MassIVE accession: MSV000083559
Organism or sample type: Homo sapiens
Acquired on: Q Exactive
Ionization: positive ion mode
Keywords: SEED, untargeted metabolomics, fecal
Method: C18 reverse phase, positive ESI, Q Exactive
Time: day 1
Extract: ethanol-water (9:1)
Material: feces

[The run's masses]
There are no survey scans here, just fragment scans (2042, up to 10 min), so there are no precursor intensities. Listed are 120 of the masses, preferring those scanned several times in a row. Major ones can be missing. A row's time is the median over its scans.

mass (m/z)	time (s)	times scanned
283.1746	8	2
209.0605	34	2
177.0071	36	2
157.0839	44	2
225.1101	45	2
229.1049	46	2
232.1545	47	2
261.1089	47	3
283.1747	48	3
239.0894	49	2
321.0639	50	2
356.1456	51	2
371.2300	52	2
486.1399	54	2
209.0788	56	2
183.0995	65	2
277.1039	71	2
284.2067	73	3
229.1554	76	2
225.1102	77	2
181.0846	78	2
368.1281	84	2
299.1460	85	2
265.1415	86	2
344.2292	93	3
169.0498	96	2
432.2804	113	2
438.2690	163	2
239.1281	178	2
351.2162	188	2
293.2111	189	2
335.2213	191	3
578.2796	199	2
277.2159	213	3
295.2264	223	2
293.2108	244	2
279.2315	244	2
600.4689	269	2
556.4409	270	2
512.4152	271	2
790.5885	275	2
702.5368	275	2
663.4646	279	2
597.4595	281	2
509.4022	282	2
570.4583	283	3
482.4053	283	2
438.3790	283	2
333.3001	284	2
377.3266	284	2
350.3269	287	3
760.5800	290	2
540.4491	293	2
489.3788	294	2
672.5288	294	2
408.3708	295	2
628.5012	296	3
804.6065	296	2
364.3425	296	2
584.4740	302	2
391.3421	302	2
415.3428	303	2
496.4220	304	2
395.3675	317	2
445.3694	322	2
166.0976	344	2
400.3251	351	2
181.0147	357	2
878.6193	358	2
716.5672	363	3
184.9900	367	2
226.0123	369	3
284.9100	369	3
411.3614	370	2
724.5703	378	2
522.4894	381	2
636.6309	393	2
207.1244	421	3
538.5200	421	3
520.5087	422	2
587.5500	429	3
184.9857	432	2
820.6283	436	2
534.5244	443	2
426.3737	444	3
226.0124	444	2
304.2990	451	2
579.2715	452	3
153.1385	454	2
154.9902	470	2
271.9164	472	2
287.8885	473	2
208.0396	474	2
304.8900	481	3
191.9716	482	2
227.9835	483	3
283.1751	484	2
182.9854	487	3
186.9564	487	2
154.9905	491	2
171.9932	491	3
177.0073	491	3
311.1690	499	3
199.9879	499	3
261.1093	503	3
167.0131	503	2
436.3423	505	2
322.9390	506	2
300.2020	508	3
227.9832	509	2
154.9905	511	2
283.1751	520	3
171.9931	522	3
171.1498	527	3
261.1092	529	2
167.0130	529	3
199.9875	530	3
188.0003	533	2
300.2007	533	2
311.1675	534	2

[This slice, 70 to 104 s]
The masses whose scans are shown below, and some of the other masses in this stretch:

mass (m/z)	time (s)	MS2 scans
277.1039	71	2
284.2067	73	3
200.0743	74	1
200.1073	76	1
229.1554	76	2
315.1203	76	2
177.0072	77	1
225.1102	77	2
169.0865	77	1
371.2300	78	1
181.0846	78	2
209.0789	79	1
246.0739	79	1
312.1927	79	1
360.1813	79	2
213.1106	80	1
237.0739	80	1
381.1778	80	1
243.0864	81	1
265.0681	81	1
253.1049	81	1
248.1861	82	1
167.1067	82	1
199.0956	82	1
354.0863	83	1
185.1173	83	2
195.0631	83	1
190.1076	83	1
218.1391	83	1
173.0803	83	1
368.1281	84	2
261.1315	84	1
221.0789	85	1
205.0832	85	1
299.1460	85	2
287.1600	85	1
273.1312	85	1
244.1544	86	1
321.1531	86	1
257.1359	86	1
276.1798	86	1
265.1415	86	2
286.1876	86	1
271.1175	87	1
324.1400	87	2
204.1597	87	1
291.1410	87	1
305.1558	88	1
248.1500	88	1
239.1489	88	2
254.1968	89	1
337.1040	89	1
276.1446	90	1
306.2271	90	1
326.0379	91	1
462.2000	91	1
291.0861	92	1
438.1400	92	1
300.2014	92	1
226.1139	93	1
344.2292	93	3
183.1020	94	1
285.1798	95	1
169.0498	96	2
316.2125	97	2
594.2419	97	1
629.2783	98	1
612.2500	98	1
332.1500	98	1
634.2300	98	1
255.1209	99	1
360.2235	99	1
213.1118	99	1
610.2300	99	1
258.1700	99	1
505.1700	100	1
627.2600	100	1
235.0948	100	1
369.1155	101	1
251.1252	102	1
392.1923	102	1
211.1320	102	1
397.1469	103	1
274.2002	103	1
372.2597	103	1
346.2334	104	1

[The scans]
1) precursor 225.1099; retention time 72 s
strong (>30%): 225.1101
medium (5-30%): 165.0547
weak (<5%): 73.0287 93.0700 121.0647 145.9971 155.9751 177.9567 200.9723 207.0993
Best ion formula, uncertain: C10H18NaO4+. This scan alone may not settle the call.

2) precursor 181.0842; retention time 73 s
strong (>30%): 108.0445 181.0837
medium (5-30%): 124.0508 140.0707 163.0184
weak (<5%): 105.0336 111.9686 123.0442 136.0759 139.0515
Best ion formula, uncertain: C8H14NaO3+. This scan alone may not settle the call.

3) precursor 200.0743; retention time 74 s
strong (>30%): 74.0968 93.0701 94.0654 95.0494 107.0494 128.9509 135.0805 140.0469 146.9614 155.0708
By mass alone: 94.0654 C6H8N+, 93.0701 C7H9+, 74.0968 C4H12N+. No confident formula. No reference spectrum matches.

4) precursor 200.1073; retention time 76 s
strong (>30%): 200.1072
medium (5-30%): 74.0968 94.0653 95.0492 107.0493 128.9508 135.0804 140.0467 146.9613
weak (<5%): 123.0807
Ion C13H14NO+, likely [M+H]+ of C13H13NO; structure open.

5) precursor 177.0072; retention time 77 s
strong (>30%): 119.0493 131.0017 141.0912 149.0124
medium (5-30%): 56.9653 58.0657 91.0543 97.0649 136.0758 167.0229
Likely calcium adduct ion: CaC4H9O5+.

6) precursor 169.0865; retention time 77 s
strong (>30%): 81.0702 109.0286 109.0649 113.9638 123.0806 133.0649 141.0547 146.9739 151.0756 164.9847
Ion C9H13O3+, likely [M+H]+ of C9H12O3; structure open.
Assigned peaks: 81.0702 = C6H9+ (C3H4O3 lost); 109.0286 = C6H5O2+ (C3H8O lost); 109.0649 = C7H9O+ (C2H4O2 lost); 123.0806 = C8H11O+ (CH2O2 lost); 133.0649 = C9H9O+ (2 H2O lost); 141.0547 = C7H9O3+ (C2H4 lost); 151.0756 = C9H11O2+ (H2O lost)

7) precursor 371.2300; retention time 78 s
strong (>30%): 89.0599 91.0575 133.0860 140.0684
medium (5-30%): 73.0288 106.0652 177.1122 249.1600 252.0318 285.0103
[M+H]+ of C16H34O9; probably Octaethylene glycol, OCCOCCOCCOCCOCCOCCOCCOCCO or a near isomer. Class: Organooxygen compounds.
Assigned peaks: 73.0288 = C3H5O2+; 89.0599 = C4H9O2+; 133.0860 = C6H13O3+; 177.1122 = C8H17O4+ (C8H18O5 lost)
Chance of each structure for C16H34O9 [M+H]+: 0.49 Octaethylene glycol, OCCOCCOCCOCCOCCOCCOCCOCCO; 0.51 not listed

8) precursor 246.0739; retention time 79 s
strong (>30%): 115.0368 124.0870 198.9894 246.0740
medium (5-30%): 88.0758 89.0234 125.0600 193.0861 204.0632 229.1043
Best ion formula, uncertain: C11H13NNaO4+. This scan alone may not settle the call.

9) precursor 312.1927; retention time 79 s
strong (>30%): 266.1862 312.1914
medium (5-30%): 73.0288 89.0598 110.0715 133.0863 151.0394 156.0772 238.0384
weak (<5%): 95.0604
Ion C15H26N3O4+, likely [M+H]+ of C15H25N3O4; structure open.
Assigned peaks: 73.0288 = C3H5O2+; 95.0604 = C5H7N2+; 110.0715 = C5H8N3+; 151.0394 = C8H7O3+ (C7H19N3O lost); 156.0772 = C6H10N3O2+ (C9H16O2 lost); 266.1862 = C14H24N3O2+ (CH2O2 lost); 312.1914 = precursor
Chance of each structure for C15H25N3O4 [M+H]+: 0.05 CC(C)CCCC(O)CC(=O)NC(Cc1cnc[nH]1)C(=O)O (in silico); 0.05 CCCCCC(O)CCC(=O)NC(Cc1cnc[nH]1)C(=O)O (in silico); 0.03 CCCC(O)CCCCC(=O)NC(Cc1cnc[nH]1)C(=O)O (in silico); 0.03 3-hydroxynonanoyl histidine, CCCCCCC(O)CC(=O)NC(Cc1cnc[nH]1)C(=O)O (in silico); 0.03 CCCCC(O)C(C)CC(=O)NC(Cc1cnc[nH]1)C(=O)O (in silico); 0.81 not listed

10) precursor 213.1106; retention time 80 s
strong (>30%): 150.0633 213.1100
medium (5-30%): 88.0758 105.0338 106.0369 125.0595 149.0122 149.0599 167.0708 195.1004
Precursor loses H2O to 195.1004. By mass alone: 88.0758 C4H10NO+. No confident formula. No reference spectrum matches.

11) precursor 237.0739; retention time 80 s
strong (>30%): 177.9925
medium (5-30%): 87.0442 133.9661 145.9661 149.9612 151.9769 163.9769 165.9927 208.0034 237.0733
Best ion formula, uncertain: C10H14NaO5+. This scan alone may not settle the call. Much of the strong signal is not assigned to this ion.

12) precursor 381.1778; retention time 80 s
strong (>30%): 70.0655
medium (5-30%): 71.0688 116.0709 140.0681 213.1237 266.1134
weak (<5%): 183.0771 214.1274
Ion C17H25N4O6+, likely [M+H]+ of C17H24N4O6; structure open. Class: Polypeptides.
Assigned peaks: 70.0655 = C4H8N+; 116.0709 = C5H10NO2+; 183.0771 = C8H11N2O3+ (C9H14N2O3 lost); 213.1237 = C10H17N2O3+ (C7H8N2O3 lost); 266.1134 = C12H16N3O4+ (C5H9NO2 lost)
Chance of each structure for C17H24N4O6 [M+H]+: 0.20 O=C1CCC(C(=O)NCC(=O)N2CCCC2C(=O)N2CCCC2C(=O)O)N1 (in silico); 0.80 not listed

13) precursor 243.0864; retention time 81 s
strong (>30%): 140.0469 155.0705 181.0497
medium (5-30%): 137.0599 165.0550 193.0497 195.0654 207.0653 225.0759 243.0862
Ion C11H15O6+, likely [M+H]+ of C11H14O6; structure open.
Assigned peaks: 137.0599 = C8H9O2+ (C3H6O4 lost); 140.0469 = C7H8O3+•; 155.0705 = C8H11O3+ (C3H4O3 lost); 165.0550 = C9H9O3+ (C2H6O3 lost); 181.0497 = C9H9O4+ (C2H6O2 lost); 193.0497 = C10H9O4+; 195.0654 = C10H11O4+ (CH4O2 lost); 207.0653 = C11H11O4+ (2 H2O lost); 225.0759 = C11H13O5+ (H2O lost); 243.0862 = precursor
Chance of each structure for C11H14O6 [M+H]+: 0.48 2,3-dihydroxy-1-(4-hydroxy-3,5-dimethoxyphenyl)propan-1-one, COc1cc(C(=O)C(O)CO)cc(OC)c1O; 0.04 methyl 2-hydroxy-2-(4-hydroxy-3,5-dimethoxyphenyl)acetate, COC(=O)C(O)c1cc(OC)c(O)c(OC)c1; 0.48 not listed

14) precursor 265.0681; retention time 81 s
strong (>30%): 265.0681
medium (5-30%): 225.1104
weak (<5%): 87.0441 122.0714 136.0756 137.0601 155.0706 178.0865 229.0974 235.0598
Comes out with scan 13, and the two masses fit one molecule, C11H14O6, as [M+H]+ there and [M+Na]+ here. So this ion is probably C11H14NaO6+.

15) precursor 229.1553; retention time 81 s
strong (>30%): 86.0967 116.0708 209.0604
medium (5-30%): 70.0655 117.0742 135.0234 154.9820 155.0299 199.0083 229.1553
Ion C11H21N2O3+, likely [M+H]+ of C11H20N2O3; structure open. Class: Carboxylic acids and derivatives.
Assigned peaks: 70.0655 = C4H8N+ (C7H13NO3 lost); 86.0967 = C5H12N+ (C6H9NO3 lost); 116.0708 = C5H10NO2+ (C6H11NO lost); 229.1553 = precursor
Chance of each structure for C11H20N2O3 [M+H]+: 0.18 Leucylproline, CC(C)CC(N)C(=O)N1CCCC1C(=O)O; 0.12 H-Ile-Pro-OH, CCC(C)C(N)C(=O)N1CCCC1C(=O)O; 0.70 not listed

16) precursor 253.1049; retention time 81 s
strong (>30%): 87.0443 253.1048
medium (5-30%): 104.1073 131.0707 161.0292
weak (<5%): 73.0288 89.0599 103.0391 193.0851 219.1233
Ion C11H18NaO5+, likely [M+Na]+ of C11H18O5; structure open.
Assigned peaks: 73.0288 = C3H5O2+ (C8H13NaO3 lost); 87.0443 = C4H7O2+ (C7H11NaO3 lost); 89.0599 = C4H9O2+ (C7H9NaO3 lost); 103.0391 = C4H7O3+ (C7H11NaO2 lost); 131.0707 = C6H11O3+ (C5H7NaO2 lost); 253.1048 = precursor

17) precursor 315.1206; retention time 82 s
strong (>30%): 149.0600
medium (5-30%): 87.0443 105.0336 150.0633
[M+H]+ of C18H18O5, probably Diethylene glycol dibenzoate, O=C(OCCOCCOC(=O)c1ccccc1)c1ccccc1.
Assigned peaks: 87.0443 = C4H7O2+; 105.0336 = C7H5O+ benzoyl; 149.0600 = C9H9O2+ (*CCOC(=O)c1ccccc1)
Chance of each structure for C18H18O5 [M+H]+: 0.84 Diethylene glycol dibenzoate, O=C(OCCOCCOC(=O)c1ccccc1)c1ccccc1; 0.16 not listed

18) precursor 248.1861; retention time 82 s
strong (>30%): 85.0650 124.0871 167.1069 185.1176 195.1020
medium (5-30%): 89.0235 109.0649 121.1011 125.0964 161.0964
Ion C12H26NO4+, likely [M+NH4]+ of C12H22O4; structure open.
Assigned peaks: 85.0650 = C5H9O+ (C7H17NO3 lost); 89.0235 = C3H5O3+ (C9H21NO lost); 109.0649 = C7H9O+; 121.1011 = C9H13+; 125.0964 = C8H13O+; 167.1069 = C10H15O2+; 185.1176 = C10H17O3+

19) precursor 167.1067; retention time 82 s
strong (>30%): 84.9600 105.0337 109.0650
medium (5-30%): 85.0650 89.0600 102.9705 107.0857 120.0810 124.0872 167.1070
Precursor loses C2H4O2 to 107.0857, C6H6 to 89.0600. By mass alone: 120.0810 C8H10N+, 107.0857 C8H11+, 89.0600 C4H9O2+. No confident formula. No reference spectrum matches.

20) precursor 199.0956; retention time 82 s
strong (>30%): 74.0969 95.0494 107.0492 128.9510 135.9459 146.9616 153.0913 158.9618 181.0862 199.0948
Ion C10H15O4+, likely [M+H]+ of C10H14O4; structure open. This scan alone may not settle the call.
Assigned peaks: 95.0494 = C6H7O+ (C4H8O3 lost); 107.0492 = C7H7O+ (C3H8O3 lost); 153.0913 = C9H13O2+ (CH2O2 lost); 181.0862 = C10H13O3+ (H2O lost); 199.0948 = precursor
Chance of each structure for C10H14O4 [M+H]+: 0.32 1-(2-methyl-5-oxooxolan-2-yl)pentane-1,4-dione, CC(=O)CCC(=O)C1(C)CCC(=O)O1; 0.05 2-(3-carboxy-2-hydroxypropyl)-3-methyl-2-cyclopentenone, CC1=C(CC(O)CC(=O)O)C(=O)CC1; 0.04 Stagonolide d, CC1OC(=O)CCC(O)C=CC2OC12; 0.59 not listed

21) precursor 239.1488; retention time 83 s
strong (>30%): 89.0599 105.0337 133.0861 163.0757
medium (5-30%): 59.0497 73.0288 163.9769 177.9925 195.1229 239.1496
Composition C10H23O6+; not identified further. Possibly formed in the source.
Assigned peaks: 59.0497 = C3H7O+ (C7H16O5 lost); 73.0288 = C3H5O2+; 89.0599 = C4H9O2+ (C6H14O4 lost); 105.0337 = C7H5O+; 133.0861 = C6H13O3+ (C4H10O3 lost); 195.1229 = C8H19O5+ (C2H4O lost); 239.1496 = precursor

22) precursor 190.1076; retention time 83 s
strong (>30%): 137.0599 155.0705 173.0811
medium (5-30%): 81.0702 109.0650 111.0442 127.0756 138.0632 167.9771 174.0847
Ion C8H16NO4+, likely [M+NH4]+ of C8H12O4; structure open.
Assigned peaks: 81.0702 = C6H9+ (C2H7NO4 lost); 109.0650 = C7H9O+; 111.0442 = C6H7O2+; 127.0756 = C7H11O2+ (CH5NO2 lost); 137.0599 = C8H9O2+ (2 H2O + NH3 lost); 155.0705 = C8H11O3+ (H2O + NH3 lost); 173.0811 = C8H13O4+ (NH3 lost)

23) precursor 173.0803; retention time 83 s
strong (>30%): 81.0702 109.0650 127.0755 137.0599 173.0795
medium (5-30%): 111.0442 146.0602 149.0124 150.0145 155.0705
Comes out with scan 22, and together they fit one molecule, C8H12O4, as [M+NH4]+ there and [M+H]+ here. That would make the ion C8H13O4+.
Assigned peaks: 81.0702 = C6H9+ (C2H4O4 lost); 109.0650 = C7H9O+ (CH2O2 + H2O lost); 111.0442 = C6H7O2+ (C2H6O2 lost); 127.0755 = C7H11O2+ (CH2O2 lost); 137.0599 = C8H9O2+ (2 H2O lost); 155.0705 = C8H11O3+ (H2O lost); 173.0795 = precursor

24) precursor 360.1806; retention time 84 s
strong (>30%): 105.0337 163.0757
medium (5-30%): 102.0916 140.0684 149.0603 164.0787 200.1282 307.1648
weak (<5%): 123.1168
Composition C20H26NO5+; not identified further.
Assigned peaks: 105.0337 = C7H5O+; 149.0603 = C9H9O2+; 163.0757 = C10H11O2+ (C10H15NO3 lost); 200.1282 = C10H18NO3+ (C10H8O2 lost)

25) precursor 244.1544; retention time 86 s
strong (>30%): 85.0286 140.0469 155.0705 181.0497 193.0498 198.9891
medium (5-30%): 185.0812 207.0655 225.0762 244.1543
[M+H]+ of CAR 5:1, C12H21NO4 (rule-based lipid annotation). Double-bond position and branching are not determined.
Assigned peaks: 85.0286 = C4H5O2+ (C8H17NO2 lost); 140.0469 = C7H8O3+•; 155.0705 = C8H11O3+ (C4H11NO lost); 185.0812 = C9H13O4+ (C3H9N lost); 244.1543 = precursor

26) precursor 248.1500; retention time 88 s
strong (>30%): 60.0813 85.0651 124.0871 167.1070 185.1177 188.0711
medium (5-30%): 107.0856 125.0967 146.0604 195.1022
Composition C11H22NO5+; not identified further.
Assigned peaks: 85.0651 = C5H9O+ (C6H13NO4 lost); 107.0856 = C8H11+; 125.0967 = C8H13O+ (C3H9NO4 lost); 167.1070 = C10H15O2+; 185.1177 = C10H17O3+ (CH5NO2 lost); 195.1022 = C11H15O3+ (2 H2O + NH3 lost)

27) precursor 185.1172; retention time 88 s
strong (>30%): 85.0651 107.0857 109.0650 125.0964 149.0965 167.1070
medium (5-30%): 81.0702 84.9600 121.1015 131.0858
Composition C10H17O3+; not identified further.
Assigned peaks: 81.0702 = C6H9+ (C4H8O3 lost); 85.0651 = C5H9O+ (C5H8O2 lost); 107.0857 = C8H11+ (C2H6O3 lost); 109.0650 = C7H9O+ (C3H8O2 lost); 121.1015 = C9H13+ (CH2O2 + H2O lost); 125.0964 = C8H13O+ (C2H4O2 lost); 131.0858 = C10H11+ (3 H2O lost); 149.0965 = C10H13O+ (2 H2O lost); 167.1070 = C10H15O2+ (H2O lost)

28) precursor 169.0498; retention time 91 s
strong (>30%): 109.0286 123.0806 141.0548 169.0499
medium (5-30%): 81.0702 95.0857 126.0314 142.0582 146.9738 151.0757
Ion C8H9O4+, likely [M+H]+ of C8H8O4; structure open.
Assigned peaks: 81.0702 = C6H9+ (C2O4 lost); 109.0286 = C6H5O2+ (C2H4O2 lost); 126.0314 = C6H6O3+•; 141.0548 = C7H9O3+ (CO lost); 169.0499 = precursor
Chance of each structure for C8H8O4 [M+H]+: 0.18 2,6-Dimethoxyquinone, COC1=CC(=O)C=C(OC)C1=O; 0.14 2,5-Dimethoxy-1,4-benzoquinone, COC1=CC(=O)C(OC)=CC1=O; 0.05 4,5-dimethoxycyclohexa-3,5-diene-1,2-dione, COC1=CC(=O)C(=O)C=C1OC; 0.04 3,5-dimethoxycyclohexa-3,5-diene-1,2-dione, COC1=CC(=O)C(=O)C(OC)=C1; 0.59 not listed

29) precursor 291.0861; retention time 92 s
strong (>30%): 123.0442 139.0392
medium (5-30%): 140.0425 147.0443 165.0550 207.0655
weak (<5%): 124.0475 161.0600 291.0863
[M+H]+, C15H14O6, Oc1cc(O)c2c(c1)OC(c1ccc(O)c(O)c1)C(O)C2, epicatechin [level 2] The isomer 3`,4,4`,5,7-Pentahydroxyflavan (Oc1cc(O)c2c(c1)OC(c1ccc(O)c(O)c1)CC2O) fits about as well.
Assigned peaks: 123.0442 = C7H7O2+ (C8H8O4 lost); 139.0392 = C7H7O3+ (C8H8O3 lost); 147.0443 = C9H7O2+ (C6H8O4 lost); 161.0600 = C10H9O2+ (C5H6O4 lost); 165.0550 = C9H9O3+ (C6H6O3 lost); 207.0655 = C11H11O4+ (C4H4O2 lost); 291.0863 = precursor

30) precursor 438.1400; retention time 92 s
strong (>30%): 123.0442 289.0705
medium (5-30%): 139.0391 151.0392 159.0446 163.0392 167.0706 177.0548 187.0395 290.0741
Ion C20H24NO10+, likely [M+NH4]+ of C20H20O10; structure open.
Assigned peaks: 123.0442 = C7H7O2+; 139.0391 = C7H7O3+; 151.0392 = C8H7O3+; 159.0446 = C10H7O2+; 163.0392 = C9H7O3+; 167.0706 = C9H11O3+; 177.0548 = C10H9O3+; 187.0395 = C11H7O3+; 289.0705 = C15H13O6+ (C5H11NO4 lost)

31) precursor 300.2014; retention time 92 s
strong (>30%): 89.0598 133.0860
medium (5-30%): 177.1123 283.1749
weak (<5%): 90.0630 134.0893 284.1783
[M+NH4]+ of C12H26O7: Hexaethylene glycol, OCCOCCOCCOCCOCCOCCO. Class: Organooxygen compounds.
Assigned peaks: 89.0598 = C4H9O2+ (*CCOCCO); 133.0860 = C6H13O3+ (*CCOCCOCCO); 283.1749 = C12H27O7+ (NH3 lost)
Chance of each structure for C12H26O7 [M+NH4]+: 0.94 Hexaethylene glycol, OCCOCCOCCOCCOCCOCCO; 0.06 not listed

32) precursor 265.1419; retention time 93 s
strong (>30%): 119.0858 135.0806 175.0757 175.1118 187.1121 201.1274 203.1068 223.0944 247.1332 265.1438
Precursor ion composition C15H21O4+; no structure assigned.
Assigned peaks: 119.0858 = C9H11+ (C6H10O4 lost); 135.0806 = C9H11O+ (C6H10O3 lost); 175.0757 = C11H11O2+ (C4H10O2 lost); 175.1118 = C12H15O+ (C3H6O3 lost); 187.1121 = C13H15O+ (C2H6O3 lost); 201.1274 = C14H17O+ (CH2O2 + H2O lost); 203.1068 = C13H15O2+ (C2H6O2 lost); 247.1332 = C15H19O3+ (H2O lost); 265.1438 = precursor

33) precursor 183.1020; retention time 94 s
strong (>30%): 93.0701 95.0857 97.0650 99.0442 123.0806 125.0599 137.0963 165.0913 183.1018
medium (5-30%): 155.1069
Ion C10H15O3+, likely [M+H]+ of C10H14O3; structure open.
Assigned peaks: 93.0701 = C7H9+ (C3H6O3 lost); 95.0857 = C7H11+ (C3H4O3 lost); 97.0650 = C6H9O+ (C4H6O2 lost); 99.0442 = C5H7O2+ (C5H8O lost); 123.0806 = C8H11O+ (C2H4O2 lost); 125.0599 = C7H9O2+ (C3H6O lost); 137.0963 = C9H13O+ (CH2O2 lost); 155.1069 = C9H15O2+ (CO lost); 165.0913 = C10H13O2+ (H2O lost); 183.1018 = precursor

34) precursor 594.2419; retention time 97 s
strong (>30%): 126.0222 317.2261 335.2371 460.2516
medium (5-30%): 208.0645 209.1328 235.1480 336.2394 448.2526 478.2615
Composition C26H44NO10S2+; not identified further.
Assigned peaks: 126.0222 = C2H8NO3S+; 208.0645 = C7H14NO4S+; 209.1328 = C16H17+; 235.1480 = C18H19+; 317.2261 = C24H29+; 335.2371 = C24H31O+; 460.2516 = C22H38NO9+ (C4H6OS2 lost)
Chance of each structure: 0.07 CC(CCC(=O)NCCS(=O)(=O)O)C1CCC2C3C(O)C=C4CC(OS(=O)(=O)O)CCC4(C)C3CC(O)C12C as [M+H]+; 0.03 CC(CCC(=O)NCCS(=O)(=O)O)C1CCC2C3C(OS(=O)(=O)O)CC4CC(O)CCC4(CO)C3CC(O)C12C as [M+H-H2O]+ (in silico); 0.90 not listed

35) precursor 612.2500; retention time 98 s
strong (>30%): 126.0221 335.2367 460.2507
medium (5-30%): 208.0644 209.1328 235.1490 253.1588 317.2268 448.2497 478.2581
Ion C26H46NO11S2+, likely [M+H]+ of C26H45NO11S2; structure open.
Assigned peaks: 126.0221 = C2H8NO3S+; 208.0644 = C7H14NO4S+; 209.1328 = C16H17+; 235.1490 = C18H19+; 253.1588 = C18H21O+; 317.2268 = C24H29+; 335.2367 = C24H31O+; 460.2507 = C23H40O7S+•

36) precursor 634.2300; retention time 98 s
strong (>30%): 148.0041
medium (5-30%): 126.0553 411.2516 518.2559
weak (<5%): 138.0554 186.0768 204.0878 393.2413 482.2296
Comes out with scan 35, and the two masses fit one molecule, C26H45NO11S2, as [M+H]+ there and [M+Na]+ here. That would make the ion C26H45NNaO11S2+.
Assigned peaks: 126.0553 = C6H8NO2+; 138.0554 = C7H8NO2+

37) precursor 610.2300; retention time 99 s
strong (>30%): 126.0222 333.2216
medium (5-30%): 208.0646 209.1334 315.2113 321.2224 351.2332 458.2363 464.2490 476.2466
Ion C26H44NO11S2+, likely [M+H]+ of C26H43NO11S2; structure open. Class: Steroids and steroid derivatives.
Assigned peaks: 126.0222 = C2H8NO3S+; 208.0646 = C7H14NO4S+; 209.1334 = C16H17+; 315.2113 = C24H27+; 321.2224 = C23H29O+; 333.2216 = C24H29O+; 476.2466 = C22H38NO10+ (C4H6OS2 lost)

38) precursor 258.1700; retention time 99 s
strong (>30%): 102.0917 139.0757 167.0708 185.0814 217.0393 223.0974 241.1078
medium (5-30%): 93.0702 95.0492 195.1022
Composition C13H24NO4+; not identified further.
Assigned peaks: 93.0702 = C7H9+ (C6H15NO4 lost); 95.0492 = C6H7O+ (C7H17NO3 lost); 139.0757 = C8H11O2+ (C5H13NO2 lost); 185.0814 = C9H13O4+ (C4H11N lost); 195.1022 = C11H15O3+

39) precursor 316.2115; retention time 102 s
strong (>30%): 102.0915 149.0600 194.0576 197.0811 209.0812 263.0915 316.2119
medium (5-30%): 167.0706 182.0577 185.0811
Composition C16H30NO5+; not identified further. This scan alone may not settle the call. Much of the strong signal is not assigned to this ion.

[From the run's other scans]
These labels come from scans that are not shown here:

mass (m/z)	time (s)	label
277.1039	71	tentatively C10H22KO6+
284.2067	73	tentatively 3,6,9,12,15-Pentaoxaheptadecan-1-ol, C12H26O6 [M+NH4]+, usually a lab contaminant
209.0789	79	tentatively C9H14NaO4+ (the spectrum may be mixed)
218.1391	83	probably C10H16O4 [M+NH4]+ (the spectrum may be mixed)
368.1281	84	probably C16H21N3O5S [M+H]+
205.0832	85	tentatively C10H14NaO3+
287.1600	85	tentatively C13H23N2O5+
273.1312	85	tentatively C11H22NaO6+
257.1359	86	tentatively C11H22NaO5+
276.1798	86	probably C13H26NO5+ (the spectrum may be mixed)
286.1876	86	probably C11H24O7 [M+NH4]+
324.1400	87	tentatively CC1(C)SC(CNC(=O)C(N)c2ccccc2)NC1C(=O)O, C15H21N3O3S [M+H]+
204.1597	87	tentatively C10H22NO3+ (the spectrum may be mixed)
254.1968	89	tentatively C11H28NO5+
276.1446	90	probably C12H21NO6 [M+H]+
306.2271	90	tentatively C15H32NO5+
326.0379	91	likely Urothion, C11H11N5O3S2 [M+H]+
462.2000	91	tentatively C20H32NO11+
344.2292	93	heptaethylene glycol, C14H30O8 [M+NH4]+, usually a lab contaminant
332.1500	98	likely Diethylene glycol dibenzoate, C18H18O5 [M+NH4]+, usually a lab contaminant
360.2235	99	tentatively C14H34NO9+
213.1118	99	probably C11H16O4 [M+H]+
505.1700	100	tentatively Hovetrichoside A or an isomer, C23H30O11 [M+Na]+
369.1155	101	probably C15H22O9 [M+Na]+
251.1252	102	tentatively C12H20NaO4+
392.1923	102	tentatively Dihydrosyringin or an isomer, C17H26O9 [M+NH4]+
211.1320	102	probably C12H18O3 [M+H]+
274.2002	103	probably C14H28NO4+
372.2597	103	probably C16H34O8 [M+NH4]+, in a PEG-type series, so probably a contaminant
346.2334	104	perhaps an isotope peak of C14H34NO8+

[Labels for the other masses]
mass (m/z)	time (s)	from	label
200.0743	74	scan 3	unlabelled
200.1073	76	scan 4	probably C13H13NO [M+H]+
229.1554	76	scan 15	probably C11H20N2O3 [M+H]+
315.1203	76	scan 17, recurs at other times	likely Diethylene glycol dibenzoate, C18H18O5 [M+H]+, usually a lab contaminant (perhaps background, or a peak's tail)
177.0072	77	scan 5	probably a calcium adduct ion
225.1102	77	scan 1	tentatively C10H18NaO4+
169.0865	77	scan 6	probably C9H12O3 [M+H]+
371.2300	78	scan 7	likely Octaethylene glycol or an isomer, C16H34O9 [M+H]+, usually a lab contaminant
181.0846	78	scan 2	tentatively C8H14NaO3+
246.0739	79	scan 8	tentatively C11H13NNaO4+
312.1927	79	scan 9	probably C15H25N3O4 [M+H]+
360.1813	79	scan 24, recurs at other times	C20H26NO5+ (perhaps background, or a peak's tail)
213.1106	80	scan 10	unlabelled
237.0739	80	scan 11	tentatively C10H14NaO5+ (the spectrum may be mixed)
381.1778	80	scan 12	probably C17H24N4O6 [M+H]+
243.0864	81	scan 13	probably C11H14O6 [M+H]+
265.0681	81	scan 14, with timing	probably [M+Na]+ of the molecule that gives 243.0864 (C11H14O6)
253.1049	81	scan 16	probably C11H18O5 [M+Na]+
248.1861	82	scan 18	probably C12H22O4 [M+NH4]+
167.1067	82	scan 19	unlabelled
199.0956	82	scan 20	probably C10H14O4 [M+H]+
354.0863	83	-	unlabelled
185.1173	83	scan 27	C10H17O3+
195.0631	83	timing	probably [M+Na]+ of the molecule that gives 190.1076 (C8H12O4)
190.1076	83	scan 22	probably C8H12O4 [M+NH4]+
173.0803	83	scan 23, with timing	probably [M+H]+ of the molecule that gives 190.1076 (C8H12O4)
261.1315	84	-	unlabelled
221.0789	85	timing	probably [M+Na]+ of the molecule that gives 199.0956 (C10H14O4)
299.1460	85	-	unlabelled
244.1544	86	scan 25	CAR 5:1, C12H21NO4 [M+H]+
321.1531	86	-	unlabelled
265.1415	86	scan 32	C15H21O4+
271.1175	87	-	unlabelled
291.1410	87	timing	probably [M+Na]+ of the molecule that gives 286.1876 (C11H24O7)
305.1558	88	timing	probably [M+Na]+ of the molecule that gives 300.2014 (Hexaethylene glycol), usually a lab contaminant
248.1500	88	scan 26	C11H22NO5+
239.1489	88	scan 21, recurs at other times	C10H23O6+ (perhaps background, or a peak's tail)
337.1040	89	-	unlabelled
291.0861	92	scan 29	putatively epicatechin or an isomer, C15H14O6 [M+H]+
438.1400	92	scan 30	probably C20H20O10 [M+NH4]+
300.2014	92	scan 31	Hexaethylene glycol, C12H26O7 [M+NH4]+, usually a lab contaminant
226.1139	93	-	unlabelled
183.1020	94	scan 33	probably C10H14O3 [M+H]+
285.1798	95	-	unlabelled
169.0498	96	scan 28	probably C8H8O4 [M+H]+
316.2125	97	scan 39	probably C16H30NO5+ (the spectrum may be mixed)
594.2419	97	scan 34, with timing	probably [M+H-H2O]+ of the molecule that gives 612.2500 (C26H45NO11S2)
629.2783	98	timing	probably [M+NH4]+ of the molecule that gives 612.2500 (C26H45NO11S2)
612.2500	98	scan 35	probably C26H45NO11S2 [M+H]+
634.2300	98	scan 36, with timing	probably [M+Na]+ of the molecule that gives 612.2500 (C26H45NO11S2)
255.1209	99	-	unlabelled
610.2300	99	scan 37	probably C26H43NO11S2 [M+H]+
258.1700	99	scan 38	C13H24NO4+
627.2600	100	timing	probably [M+NH4]+ of the molecule that gives 610.2300 (C26H43NO11S2)
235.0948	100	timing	probably [M+Na]+ of the molecule that gives 213.1118 (C11H16O4)
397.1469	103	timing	probably [M+Na]+ of the molecule that gives 392.1923 (tentatively Dihydrosyringin or an isomer)

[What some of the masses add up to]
- At 81 s, 2 masses probably come from one molecule, C11H14O6: 243.0864 [M+H]+ and 265.0681 [M+Na]+.
- At 82 s, 2 masses probably come from one molecule, C10H14O4: 199.0956 [M+H]+ and 221.0789 [M+Na]+.
- At 83 s, 3 masses probably come from one molecule, C8H12O4: 190.1076 [M+NH4]+, 173.0803 [M+H]+ and 195.0631 [M+Na]+.
- At 86 s, 2 masses probably come from one molecule, C11H24O7: 286.1876 [M+NH4]+ and 291.1410 [M+Na]+.
- At 92 s, 2 masses probably come from one molecule, Hexaethylene glycol (C12H26O7), usually a lab contaminant: 300.2014 [M+NH4]+ and 305.1558 [M+Na]+.
- At 98 s, 4 masses probably come from one molecule, C26H45NO11S2: 612.2500 [M+H]+, 634.2300 [M+Na]+, 629.2783 [M+NH4]+ and 594.2419 [M+H-H2O]+.
- At 99 s, 2 masses probably come from one molecule, C11H16O4: 213.1118 [M+H]+ and 235.0948 [M+Na]+.
- At 99 s, 2 masses probably come from one molecule, C26H43NO11S2: 610.2300 [M+H]+ and 627.2600 [M+NH4]+.
- At 102 s, 2 masses probably come from one molecule, tentatively Dihydrosyringin or an isomer (C17H26O9): 392.1923 [M+NH4]+ and 397.1469 [M+Na]+.